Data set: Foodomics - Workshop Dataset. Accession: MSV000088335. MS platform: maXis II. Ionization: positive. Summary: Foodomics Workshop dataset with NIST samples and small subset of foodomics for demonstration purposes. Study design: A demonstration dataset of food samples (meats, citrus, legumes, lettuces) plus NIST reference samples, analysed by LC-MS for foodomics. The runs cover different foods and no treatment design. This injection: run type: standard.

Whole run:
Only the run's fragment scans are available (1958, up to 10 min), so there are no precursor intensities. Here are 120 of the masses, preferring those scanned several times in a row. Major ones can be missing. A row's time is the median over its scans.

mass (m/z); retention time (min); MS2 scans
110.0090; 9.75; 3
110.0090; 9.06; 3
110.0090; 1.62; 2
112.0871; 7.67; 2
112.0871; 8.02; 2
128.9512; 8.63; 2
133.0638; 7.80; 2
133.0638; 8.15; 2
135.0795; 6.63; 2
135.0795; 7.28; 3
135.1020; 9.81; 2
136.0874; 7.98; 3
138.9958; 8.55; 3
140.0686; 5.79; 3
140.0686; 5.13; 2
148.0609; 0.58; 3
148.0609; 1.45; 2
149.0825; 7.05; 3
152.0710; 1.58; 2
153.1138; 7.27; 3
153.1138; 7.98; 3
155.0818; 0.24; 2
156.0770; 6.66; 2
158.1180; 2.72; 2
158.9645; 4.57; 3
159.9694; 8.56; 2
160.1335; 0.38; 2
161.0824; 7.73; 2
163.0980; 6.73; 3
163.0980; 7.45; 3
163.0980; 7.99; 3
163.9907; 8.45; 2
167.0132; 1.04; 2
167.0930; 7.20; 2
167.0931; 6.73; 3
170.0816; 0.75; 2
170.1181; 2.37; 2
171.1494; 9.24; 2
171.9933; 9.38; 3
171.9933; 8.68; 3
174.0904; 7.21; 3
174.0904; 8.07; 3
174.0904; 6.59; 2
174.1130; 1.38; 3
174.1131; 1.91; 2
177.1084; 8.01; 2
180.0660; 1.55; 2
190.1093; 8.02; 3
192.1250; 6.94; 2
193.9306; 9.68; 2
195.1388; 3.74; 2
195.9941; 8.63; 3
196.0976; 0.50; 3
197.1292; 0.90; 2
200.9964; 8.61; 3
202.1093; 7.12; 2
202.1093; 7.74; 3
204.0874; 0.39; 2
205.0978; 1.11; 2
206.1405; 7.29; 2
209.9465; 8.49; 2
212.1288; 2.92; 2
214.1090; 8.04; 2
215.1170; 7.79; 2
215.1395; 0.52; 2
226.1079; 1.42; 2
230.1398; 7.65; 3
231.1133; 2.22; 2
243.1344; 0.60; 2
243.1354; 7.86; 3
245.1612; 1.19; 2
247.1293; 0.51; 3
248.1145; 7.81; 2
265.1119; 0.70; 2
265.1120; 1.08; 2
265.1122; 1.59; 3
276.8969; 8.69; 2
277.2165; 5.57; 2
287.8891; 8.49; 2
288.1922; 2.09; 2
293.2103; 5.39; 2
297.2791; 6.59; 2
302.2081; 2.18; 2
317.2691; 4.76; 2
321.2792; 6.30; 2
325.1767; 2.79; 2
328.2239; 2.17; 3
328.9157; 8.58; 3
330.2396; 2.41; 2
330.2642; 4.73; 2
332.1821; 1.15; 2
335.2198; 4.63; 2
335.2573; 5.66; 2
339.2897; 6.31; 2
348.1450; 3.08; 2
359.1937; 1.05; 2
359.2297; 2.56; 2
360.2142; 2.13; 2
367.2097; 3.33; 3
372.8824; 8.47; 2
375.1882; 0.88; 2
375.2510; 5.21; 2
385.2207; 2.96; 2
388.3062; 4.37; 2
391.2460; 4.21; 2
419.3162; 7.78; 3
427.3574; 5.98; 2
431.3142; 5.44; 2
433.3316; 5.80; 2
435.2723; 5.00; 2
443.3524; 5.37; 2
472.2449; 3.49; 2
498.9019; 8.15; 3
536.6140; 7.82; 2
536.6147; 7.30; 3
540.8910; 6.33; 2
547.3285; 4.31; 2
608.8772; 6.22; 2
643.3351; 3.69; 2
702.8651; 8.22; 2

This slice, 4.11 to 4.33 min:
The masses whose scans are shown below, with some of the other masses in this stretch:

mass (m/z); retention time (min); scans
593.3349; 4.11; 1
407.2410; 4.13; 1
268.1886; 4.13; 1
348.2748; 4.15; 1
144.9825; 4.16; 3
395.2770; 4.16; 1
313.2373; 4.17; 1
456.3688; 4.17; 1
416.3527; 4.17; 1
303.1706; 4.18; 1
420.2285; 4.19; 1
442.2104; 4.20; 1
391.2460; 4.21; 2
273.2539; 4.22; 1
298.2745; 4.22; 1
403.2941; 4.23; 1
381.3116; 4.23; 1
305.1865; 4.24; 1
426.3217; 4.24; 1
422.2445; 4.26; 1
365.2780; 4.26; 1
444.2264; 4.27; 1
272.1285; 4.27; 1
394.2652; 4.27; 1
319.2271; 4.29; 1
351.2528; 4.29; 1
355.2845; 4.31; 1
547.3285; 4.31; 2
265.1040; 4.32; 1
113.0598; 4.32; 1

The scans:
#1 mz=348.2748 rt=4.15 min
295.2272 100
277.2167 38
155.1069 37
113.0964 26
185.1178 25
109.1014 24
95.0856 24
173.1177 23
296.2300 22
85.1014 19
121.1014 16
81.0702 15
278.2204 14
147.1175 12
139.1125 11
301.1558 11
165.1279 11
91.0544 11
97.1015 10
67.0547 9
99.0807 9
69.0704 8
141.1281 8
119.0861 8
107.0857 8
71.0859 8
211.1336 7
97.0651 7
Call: Tentatively the lipid FA 18:1;O3 (C18H34O5, [M+NH4]+).
Fragment ions:
  67.0547 C5H7+
  69.0704 C5H9+
  71.0859 C5H11+
  81.0702 C6H9+
  85.1014 C6H13+
  91.0544 C7H7+
  95.0856 C7H11+
  97.0651 C6H9O+
  97.1015 C7H13+
  99.0807 C6H11O+
  107.0857 C8H11+
  109.1014 C8H13+
  113.0964 C7H13O+
  119.0861 C9H11+
  121.1014 C9H13+
  139.1125 C9H15O+
  141.1281 C9H17O+
  147.1175 C11H15+
  155.1069 C9H15O2+
  165.1279 C11H17O+
  173.1177 C9H17O3+
  185.1178 C10H17O3+
  277.2167 C18H29O2+
  295.2272 C18H31O3+ (loss of 2 H2O + NH3)

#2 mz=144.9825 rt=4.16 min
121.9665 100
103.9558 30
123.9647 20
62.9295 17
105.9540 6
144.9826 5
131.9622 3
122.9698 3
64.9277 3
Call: Likely inorganic or metal-containing ion.

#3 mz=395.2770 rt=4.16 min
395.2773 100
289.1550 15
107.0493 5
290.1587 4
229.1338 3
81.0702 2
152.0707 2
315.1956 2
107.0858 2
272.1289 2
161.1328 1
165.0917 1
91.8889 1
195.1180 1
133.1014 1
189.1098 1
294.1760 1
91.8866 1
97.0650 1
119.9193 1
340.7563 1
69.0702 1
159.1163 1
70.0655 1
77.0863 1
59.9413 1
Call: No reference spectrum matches. No confident formula. Fragments with one fitting formula: 165.0917 C10H13O2+, 161.1328 C12H17+, 152.0707 C8H10NO2+, 133.1014 C10H13+, 107.0858 C8H11+, 107.0493 C7H7O+, 97.0650 C6H9O+, 81.0702 C6H9+, 70.0655 C4H8N+, 69.0702 C5H9+.

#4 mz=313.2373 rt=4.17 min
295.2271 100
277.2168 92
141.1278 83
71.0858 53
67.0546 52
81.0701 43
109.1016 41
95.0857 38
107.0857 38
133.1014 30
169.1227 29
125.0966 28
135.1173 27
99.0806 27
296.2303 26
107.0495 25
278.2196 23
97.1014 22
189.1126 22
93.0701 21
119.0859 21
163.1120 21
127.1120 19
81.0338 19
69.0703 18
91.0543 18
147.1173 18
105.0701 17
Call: Comes out with scan 1, and together they fit one molecule, C18H34O5, as [M+NH4]+ there and [M+H-H2O]+ here. So this ion is probably C18H33O4+.
Fragment ions:
  67.0546 C5H7+
  69.0703 C5H9+
  71.0858 C5H11+
  81.0338 C5H5O+
  81.0701 C6H9+
  91.0543 C7H7+
  93.0701 C7H9+
  95.0857 C7H11+
  97.1014 C7H13+
  99.0806 C6H11O+
  105.0701 C8H9+
  107.0495 C7H7O+
  107.0857 C8H11+
  109.1016 C8H13+
  119.0859 C9H11+
  125.0966 C8H13O+
  127.1120 C8H15O+
  133.1014 C10H13+
  135.1173 C10H15+
  141.1278 C9H17O+
  147.1173 C11H15+
  163.1120 C11H15O+
  169.1227 C10H17O2+
  277.2168 C18H29O2+ (loss of 2 H2O)
  295.2271 C18H31O3+ (loss of H2O)

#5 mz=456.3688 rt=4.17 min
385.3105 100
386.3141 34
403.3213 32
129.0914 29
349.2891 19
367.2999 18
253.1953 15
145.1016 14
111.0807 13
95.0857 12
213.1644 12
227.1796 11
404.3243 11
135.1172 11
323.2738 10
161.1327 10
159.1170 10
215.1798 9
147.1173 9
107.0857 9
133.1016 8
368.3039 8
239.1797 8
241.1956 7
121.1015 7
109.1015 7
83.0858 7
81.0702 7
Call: [M+NH4]+ of C26H46O5; a weak lead is CC(O)C(O)CCC(C)C1CCC2C3C(O)CC4CC(O)CCC4(C)C3CC(O)C12C or something close to it. Likely class: Steroids and steroid derivatives.
Ranked candidates for C26H46O5 [M+NH4]+:
  0.22 CC(O)C(O)CCC(C)C1CCC2C3C(O)CC4CC(O)CCC4(C)C3CC(O)C12C
  0.13 CC(CCC(O)CCO)C1CCC2C3C(O)CC4CC(O)CCC4(C)C3CC(O)C12C
  0.65 other
Fragment ions:
  81.0702 C6H9+
  83.0858 C6H11+
  95.0857 C7H11+
  107.0857 C8H11+
  109.1015 C8H13+
  111.0807 C7H11O+
  121.1015 C9H13+
  129.0914 C7H13O2+
  133.1016 C10H13+
  135.1172 C10H15+
  145.1016 C11H13+
  147.1173 C11H15+
  159.1170 C12H15+
  161.1327 C12H17+
  213.1644 C16H21+
  215.1798 C16H23+
  227.1796 C17H23+
  239.1797 C18H23+
  241.1956 C18H25+
  323.2738 C24H35+
  367.2999 C26H39O+
  385.3105 C26H41O2+
  403.3213 C26H43O3+ (loss of 2 H2O + NH3)

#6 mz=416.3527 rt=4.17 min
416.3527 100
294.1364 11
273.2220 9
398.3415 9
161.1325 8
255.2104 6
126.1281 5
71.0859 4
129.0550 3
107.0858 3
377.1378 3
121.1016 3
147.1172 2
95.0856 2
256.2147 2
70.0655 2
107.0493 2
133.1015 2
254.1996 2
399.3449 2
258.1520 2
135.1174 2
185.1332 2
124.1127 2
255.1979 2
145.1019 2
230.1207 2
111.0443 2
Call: Composition C27H46NO2+; not identified further.
Fragment ions:
  70.0655 C4H8N+
  71.0859 C5H11+
  95.0856 C7H11+
  107.0493 C7H7O+
  107.0858 C8H11+
  111.0443 C6H7O2+
  121.1016 C9H13+
  124.1127 C8H14N+
  126.1281 C8H16N+
  133.1015 C10H13+
  135.1174 C10H15+
  145.1019 C11H13+
  147.1172 C11H15+
  161.1325 C12H17+
  185.1332 C14H17+
  255.1979 C18H25N+•
  273.2220 C19H29O+
  398.3415 C27H44NO+ (loss of H2O)
  416.3527 C27H46NO2+ (precursor)

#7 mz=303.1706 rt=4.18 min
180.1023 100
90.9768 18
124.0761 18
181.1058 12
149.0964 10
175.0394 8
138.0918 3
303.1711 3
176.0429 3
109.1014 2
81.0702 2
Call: Best ion formula, uncertain: C17H23N2O3+.
Fragment ions:
  124.0761 C7H10NO+
  149.0964 C10H13O+
  175.0394 C10H7O3+
  180.1023 C10H14NO2+
  303.1711 C17H23N2O3+ (precursor)

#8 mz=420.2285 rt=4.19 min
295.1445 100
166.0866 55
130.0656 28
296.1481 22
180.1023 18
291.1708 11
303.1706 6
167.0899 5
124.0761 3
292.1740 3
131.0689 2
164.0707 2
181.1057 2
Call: Best ion formula, uncertain: C25H30N3O3+.
Fragment ions:
  130.0656 C9H8N+
  166.0866 C9H12NO2+
  180.1023 C10H14NO2+
  291.1708 C16H23N2O3+
  295.1445 C18H19N2O2+
  303.1706 C17H23N2O3+

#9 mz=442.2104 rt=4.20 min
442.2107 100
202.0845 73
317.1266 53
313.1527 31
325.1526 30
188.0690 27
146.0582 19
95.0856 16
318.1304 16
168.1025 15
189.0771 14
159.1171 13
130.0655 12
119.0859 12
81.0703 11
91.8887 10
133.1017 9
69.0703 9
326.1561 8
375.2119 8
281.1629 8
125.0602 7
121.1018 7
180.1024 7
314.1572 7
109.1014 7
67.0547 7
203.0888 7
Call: C25H29N3NaO3+; most likely C25H29N3O3 as [M+Na]+. No structure assigned.
Fragment ions:
  67.0547 C5H7+
  69.0703 C5H9+
  81.0703 C6H9+
  95.0856 C7H11+
  109.1014 C8H13+
  119.0859 C9H11+
  121.1018 C9H13+
  125.0602 C7H9O2+
  130.0655 C9H8N+
  133.1017 C10H13+
  146.0582 C7H9NNaO+
  159.1171 C12H15+
  168.1025 C9H14NO2+
  180.1024 C10H14NO2+
  188.0690 C9H11NNaO2+
  189.0771 C9H12NNaO2+•
  202.0845 C10H13NNaO2+
  281.1629 C16H22N2NaO+
  313.1527 C16H22N2NaO3+
  317.1266 C18H18N2NaO2+
  325.1526 C17H22N2NaO3+
  442.2107 C25H29N3NaO3+ (precursor)

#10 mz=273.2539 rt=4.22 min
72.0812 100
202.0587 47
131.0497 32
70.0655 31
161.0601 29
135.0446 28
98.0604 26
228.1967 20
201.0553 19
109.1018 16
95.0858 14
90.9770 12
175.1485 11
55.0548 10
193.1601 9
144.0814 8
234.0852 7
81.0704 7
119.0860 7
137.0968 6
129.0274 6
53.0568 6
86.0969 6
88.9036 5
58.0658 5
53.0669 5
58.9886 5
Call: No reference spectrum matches. No confident formula. Precursor loses C2H7N to 228.1967. Fragments with one fitting formula: 109.1018 C8H13+, 95.0858 C7H11+, 86.0969 C5H12N+, 81.0704 C6H9+, 72.0812 C4H10N+, 70.0655 C4H8N+, 58.0658 C3H8N+, 55.0548 C4H7+. Commonly read as 70.0655 (proline immonium), though other structures fit.

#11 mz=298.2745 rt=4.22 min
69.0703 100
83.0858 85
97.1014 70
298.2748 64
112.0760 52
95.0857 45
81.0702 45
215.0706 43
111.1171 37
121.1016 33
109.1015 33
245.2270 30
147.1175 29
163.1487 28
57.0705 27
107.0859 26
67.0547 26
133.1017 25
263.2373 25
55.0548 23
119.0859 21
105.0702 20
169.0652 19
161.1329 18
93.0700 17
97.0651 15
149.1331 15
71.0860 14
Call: Composition C18H36NO2+; not identified further.
Fragment ions:
  55.0548 C4H7+
  57.0705 C4H9+
  67.0547 C5H7+
  69.0703 C5H9+
  71.0860 C5H11+
  81.0702 C6H9+
  83.0858 C6H11+
  93.0700 C7H9+
  95.0857 C7H11+
  97.0651 C6H9O+
  97.1014 C7H13+
  105.0702 C8H9+
  107.0859 C8H11+
  109.1015 C8H13+
  111.1171 C8H15+
  119.0859 C9H11+
  121.1016 C9H13+
  133.1017 C10H13+
  147.1175 C11H15+
  149.1331 C11H17+
  161.1329 C12H17+
  163.1487 C12H19+
  245.2270 C18H29+ (loss of 2 H2O + NH3)
  263.2373 C18H31O+ (loss of H2O + NH3)
  298.2748 C18H36NO2+ (precursor)

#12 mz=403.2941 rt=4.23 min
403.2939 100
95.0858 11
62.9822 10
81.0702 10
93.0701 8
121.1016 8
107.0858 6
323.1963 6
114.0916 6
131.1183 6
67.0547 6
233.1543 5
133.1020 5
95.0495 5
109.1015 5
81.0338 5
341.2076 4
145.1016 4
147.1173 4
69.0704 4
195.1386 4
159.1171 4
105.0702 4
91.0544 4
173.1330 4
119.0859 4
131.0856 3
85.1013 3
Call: C22H40N2NaO3+; most likely C22H40N2O3 as [M+Na]+. No structure assigned. This ion alone may not settle the call.
Fragment ions:
  67.0547 C5H7+
  69.0704 C5H9+
  81.0338 C5H5O+
  81.0702 C6H9+
  85.1013 C6H13+
  91.0544 C7H7+
  93.0701 C7H9+
  95.0495 C6H7O+
  95.0858 C7H11+
  105.0702 C8H9+
  107.0858 C8H11+
  109.1015 C8H13+
  114.0916 C6H12NO+
  119.0859 C9H11+
  121.1016 C9H13+
  131.0856 C10H11+
  131.1183 C6H15N2O+
  133.1020 C10H13+
  145.1016 C11H13+
  147.1173 C11H15+
  159.1171 C12H15+
  173.1330 C13H17+
  195.1386 C12H19O2+
  233.1543 C15H21O2+
  403.2939 C22H40N2NaO3+ (precursor)

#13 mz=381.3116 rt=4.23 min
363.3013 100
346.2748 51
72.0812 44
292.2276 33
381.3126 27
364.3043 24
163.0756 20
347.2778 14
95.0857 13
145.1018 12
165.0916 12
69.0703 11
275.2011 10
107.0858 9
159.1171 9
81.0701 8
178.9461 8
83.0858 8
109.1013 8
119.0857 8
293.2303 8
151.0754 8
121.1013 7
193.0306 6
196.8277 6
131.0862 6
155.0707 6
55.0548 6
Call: Comes out with scan 12, and together they fit one molecule, C22H40N2O3, as [M+Na]+ there and [M+H]+ here. So this ion is probably C22H41N2O3+.
Fragment ions:
  55.0548 C4H7+
  69.0703 C5H9+
  72.0812 C4H10N+
  81.0701 C6H9+
  83.0858 C6H11+
  95.0857 C7H11+
  107.0858 C8H11+
  109.1013 C8H13+
  119.0857 C9H11+
  121.1013 C9H13+
  131.0862 C10H11+
  145.1018 C11H13+
  151.0754 C9H11O2+
  155.0707 C8H11O3+
  159.1171 C12H15+
  163.0756 C10H11O2+
  165.0916 C10H13O2+
  292.2276 C18H30NO2+ (loss of C4H11NO)
  346.2748 C22H36NO2+ (loss of H2O + NH3)
  363.3013 C22H39N2O2+ (loss of H2O)
  381.3126 C22H41N2O3+ (precursor)

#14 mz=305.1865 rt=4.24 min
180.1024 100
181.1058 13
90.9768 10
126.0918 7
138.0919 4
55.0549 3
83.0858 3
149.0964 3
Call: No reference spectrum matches. Candidate ion formulas, none certain: C17H25N2O3+, score 0.77. The first would be C17H24N2O3 as [M+H]+. Assuming C17H25N2O3+: assigned product ions: 180.1024 C10H14NO2+, 126.0918 C7H12NO+.

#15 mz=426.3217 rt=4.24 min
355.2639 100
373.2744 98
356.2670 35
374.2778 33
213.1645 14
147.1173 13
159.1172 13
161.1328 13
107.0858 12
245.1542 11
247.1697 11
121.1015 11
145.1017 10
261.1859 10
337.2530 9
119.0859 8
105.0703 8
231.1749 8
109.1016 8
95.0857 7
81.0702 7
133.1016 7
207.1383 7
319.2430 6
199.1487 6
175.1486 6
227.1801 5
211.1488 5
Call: [M+NH4]+ of C24H40O5: cholic acid, CC(CCC(=O)O)C1CCC2C3C(O)CC4CC(O)CCC4(C)C3CC(O)C12C, or an isomer much like it. Likely class: Steroids and steroid derivatives.
Ranked candidates for C24H40O5 [M+NH4]+:
  0.45 cholic acid, CC(CCC(=O)O)C1CCC2C3C(O)CC4CC(O)CCC4(C)C3CC(O)C12C
  0.10 Muricholic acid, CC(CCC(=O)O)C1CCC2C3C(O)C(O)C4CC(O)CCC4(C)C3CCC12C
  0.07 CC(CCC(=O)O)C1C(O)CC2C3C(O)CC4CCCCC4(C)C3CC(O)C21C
  0.05 CC(CCC(=O)O)C1CC(O)C2C3CCC4CC(O)CCC4(C)C3C(O)CC12C
  0.04 1,3,12-Trihydroxycholan-24-oic acid, CC(CCC(=O)O)C1CCC2C3CCC4CC(O)CC(O)C4(C)C3CC(O)C12C
  0.29 other
Fragment ions:
  81.0702 C6H9+
  95.0857 C7H11+
  105.0703 C8H9+
  107.0858 C8H11+
  109.1016 C8H13+
  119.0859 C9H11+
  121.1015 C9H13+
  133.1016 C10H13+
  145.1017 C11H13+
  147.1173 C11H15+
  159.1172 C12H15+
  161.1328 C12H17+
  175.1486 C13H19+
  199.1487 C15H19+
  207.1383 C13H19O2+
  211.1488 C16H19+
  213.1645 C16H21+
  227.1801 C17H23+
  231.1749 C16H23O+
  337.2530 C24H33O+
  355.2639 C24H35O2+
  373.2744 C24H37O3+ (loss of 2 H2O + NH3)

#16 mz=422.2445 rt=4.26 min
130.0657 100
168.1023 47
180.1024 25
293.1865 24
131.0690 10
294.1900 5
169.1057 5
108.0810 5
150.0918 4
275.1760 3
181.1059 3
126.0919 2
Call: Composition C25H32N3O3+; not identified further.
Fragment ions:
  108.0810 C7H10N+
  130.0657 C9H8N+
  150.0918 C9H12NO+
  168.1023 C9H14NO2+
  180.1024 C10H14NO2+
  293.1865 C16H25N2O3+

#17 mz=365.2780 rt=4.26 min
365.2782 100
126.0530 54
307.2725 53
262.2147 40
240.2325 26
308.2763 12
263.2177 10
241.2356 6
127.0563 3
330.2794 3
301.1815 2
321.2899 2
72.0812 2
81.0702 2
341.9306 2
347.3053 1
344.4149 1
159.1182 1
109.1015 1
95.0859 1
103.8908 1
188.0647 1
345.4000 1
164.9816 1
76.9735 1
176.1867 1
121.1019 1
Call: [M+Na]+ of C19H38N2O3: Lauramidopropyl betaine, CCCCCCCCCCCC(=O)NCCC[N+](C)(C)CC(=O)[O-], or an isomer much like it. Likely class: Carboxylic acids and derivatives.
Fragment ions:
  126.0530 C4H9NNaO2+
  240.2325 C15H30NO+
  262.2147 C15H29NNaO+
  307.2725 C17H36N2NaO+ (loss of C2H2O2)
  365.2782 C19H38N2NaO3+ (precursor)

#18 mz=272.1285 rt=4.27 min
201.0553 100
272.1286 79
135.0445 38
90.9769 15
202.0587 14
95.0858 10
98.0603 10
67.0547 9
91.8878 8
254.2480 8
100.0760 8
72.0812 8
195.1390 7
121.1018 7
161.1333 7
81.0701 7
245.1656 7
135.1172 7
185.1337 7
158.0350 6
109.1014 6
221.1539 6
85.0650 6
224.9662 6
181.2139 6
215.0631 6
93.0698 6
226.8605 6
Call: Best ion formula, uncertain: C16H18NO3+. Likely class: Benzodioxoles.
Fragment ions:
  67.0547 C5H7+
  72.0812 C4H10N+
  81.0701 C6H9+
  85.0650 C5H9O+
  93.0698 C7H9+
  95.0858 C7H11+
  98.0603 C5H8NO+
  100.0760 C5H10NO+
  109.1014 C8H13+
  121.1018 C9H13+
  135.0445 C8H7O2+
  135.1172 C10H15+
  185.1337 C14H17+ (loss of C2HNO3)
  201.0553 C12H9O3+ (loss of C4H9N)
  272.1286 C16H18NO3+ (precursor)

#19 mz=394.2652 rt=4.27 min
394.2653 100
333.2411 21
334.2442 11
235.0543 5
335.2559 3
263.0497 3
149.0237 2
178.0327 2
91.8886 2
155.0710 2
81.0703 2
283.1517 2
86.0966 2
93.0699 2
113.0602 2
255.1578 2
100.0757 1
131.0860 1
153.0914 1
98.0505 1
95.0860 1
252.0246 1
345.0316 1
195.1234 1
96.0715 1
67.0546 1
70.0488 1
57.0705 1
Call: C21H38NaO5+; most likely C21H38O5 as [M+Na]+. No structure assigned. What was isolated is the M+1 isotope of that ion.

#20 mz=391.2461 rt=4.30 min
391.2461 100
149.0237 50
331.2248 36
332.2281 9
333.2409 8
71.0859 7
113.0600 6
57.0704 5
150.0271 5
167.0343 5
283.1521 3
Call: C21H36NaO5+; most likely C21H36O5 as [M+Na]+. No structure assigned.
Ranked candidates for C21H36O5 [M+Na]+:
  0.10 1,2r-diacetoxy-4r-hydroxy-n-heptadeca-16-yne, C#CCCCCCCCCCCCC(O)CC(COC(C)=O)OC(C)=O
  0.10 [(2R,4R)-2-acetyloxy-1-hydroxyheptadec-16-yn-4-yl] acetate, C#CCCCCCCCCCCCC(CC(CO)OC(C)=O)OC(C)=O
  0.04 1,4r-diacetoxy-2r-hydroxy-n-heptadec-16-yne, C#CCCCCCCCCCCCC(CC(O)COC(C)=O)OC(C)=O
  0.76 other
Fragment ions:
  57.0704 C4H9+
  71.0859 C5H11+
  113.0600 C6H9O2+
  149.0237 C8H5O3+
  167.0343 C8H7O4+
  283.1521 C13H24NaO5+
  331.2248 C19H32NaO3+ (loss of C2H4O2)
  333.2409 C19H34NaO3+ (loss of C2H2O2)
  391.2461 C21H36NaO5+ (precursor)

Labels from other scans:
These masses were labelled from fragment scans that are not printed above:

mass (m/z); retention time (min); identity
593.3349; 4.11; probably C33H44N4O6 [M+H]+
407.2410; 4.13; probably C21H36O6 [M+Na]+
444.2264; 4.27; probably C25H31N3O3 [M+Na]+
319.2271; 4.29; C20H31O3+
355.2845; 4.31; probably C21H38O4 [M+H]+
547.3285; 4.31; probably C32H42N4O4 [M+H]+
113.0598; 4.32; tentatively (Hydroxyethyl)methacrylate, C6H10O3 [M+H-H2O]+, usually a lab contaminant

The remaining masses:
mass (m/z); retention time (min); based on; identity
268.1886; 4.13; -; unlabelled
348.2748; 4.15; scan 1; tentatively FA 18:1;O3, C18H34O5 [M+NH4]+
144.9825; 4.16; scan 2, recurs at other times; probably an inorganic or metal-containing ion (perhaps background, or a peak's tail)
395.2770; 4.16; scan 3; unlabelled
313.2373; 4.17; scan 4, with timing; probably [M+H-H2O]+ of the molecule that gives 348.2748 (tentatively FA 18:1;O3)
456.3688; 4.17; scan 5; tentatively CC(O)C(O)CCC(C)C1CCC2C3C(O)CC4CC(O)CCC4(C)C3CC(O)C12C or an isomer, C26H46O5 [M+NH4]+
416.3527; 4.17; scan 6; C27H46NO2+
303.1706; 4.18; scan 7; tentatively C17H23N2O3+
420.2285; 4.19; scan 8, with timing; probably [M+H]+ of the molecule that gives 442.2104 (C25H29N3O3)
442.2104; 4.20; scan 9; probably C25H29N3O3 [M+Na]+
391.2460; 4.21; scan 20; probably C21H36O5 [M+Na]+
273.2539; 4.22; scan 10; unlabelled
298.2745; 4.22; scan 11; C18H36NO2+
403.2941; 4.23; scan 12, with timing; probably [M+Na]+ of the molecule that gives 381.3116 (C22H40N2O3)
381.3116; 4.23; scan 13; probably C22H40N2O3 [M+H]+
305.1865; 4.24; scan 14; unlabelled
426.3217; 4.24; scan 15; cholic acid or an isomer, C24H40O5 [M+NH4]+
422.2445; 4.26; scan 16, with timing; probably [M+H]+ of the molecule that gives 444.2264 (C25H31N3O3)
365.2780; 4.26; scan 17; Lauramidopropyl betaine or an isomer, C19H38N2O3 [M+Na]+, usually a lab contaminant
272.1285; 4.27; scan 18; tentatively C16H18NO3+
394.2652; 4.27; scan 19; perhaps an isotope peak of C21H38NaO5+
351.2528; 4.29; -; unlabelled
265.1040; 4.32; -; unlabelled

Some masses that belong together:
- At 4.15 min, 2 masses probably come from one molecule, tentatively FA 18:1;O3 (C18H34O5): 348.2748 [M+NH4]+ and 313.2373 [M+H-H2O]+.
- At 4.20 min, 2 masses probably come from one molecule, C25H29N3O3: 442.2104 [M+Na]+ and 420.2285 [M+H]+.
- At 4.23 min, 2 masses probably come from one molecule, C22H40N2O3: 381.3116 [M+H]+ and 403.2941 [M+Na]+.
- At 4.27 min, 2 masses probably come from one molecule, C25H31N3O3: 444.2264 [M+Na]+ and 422.2445 [M+H]+.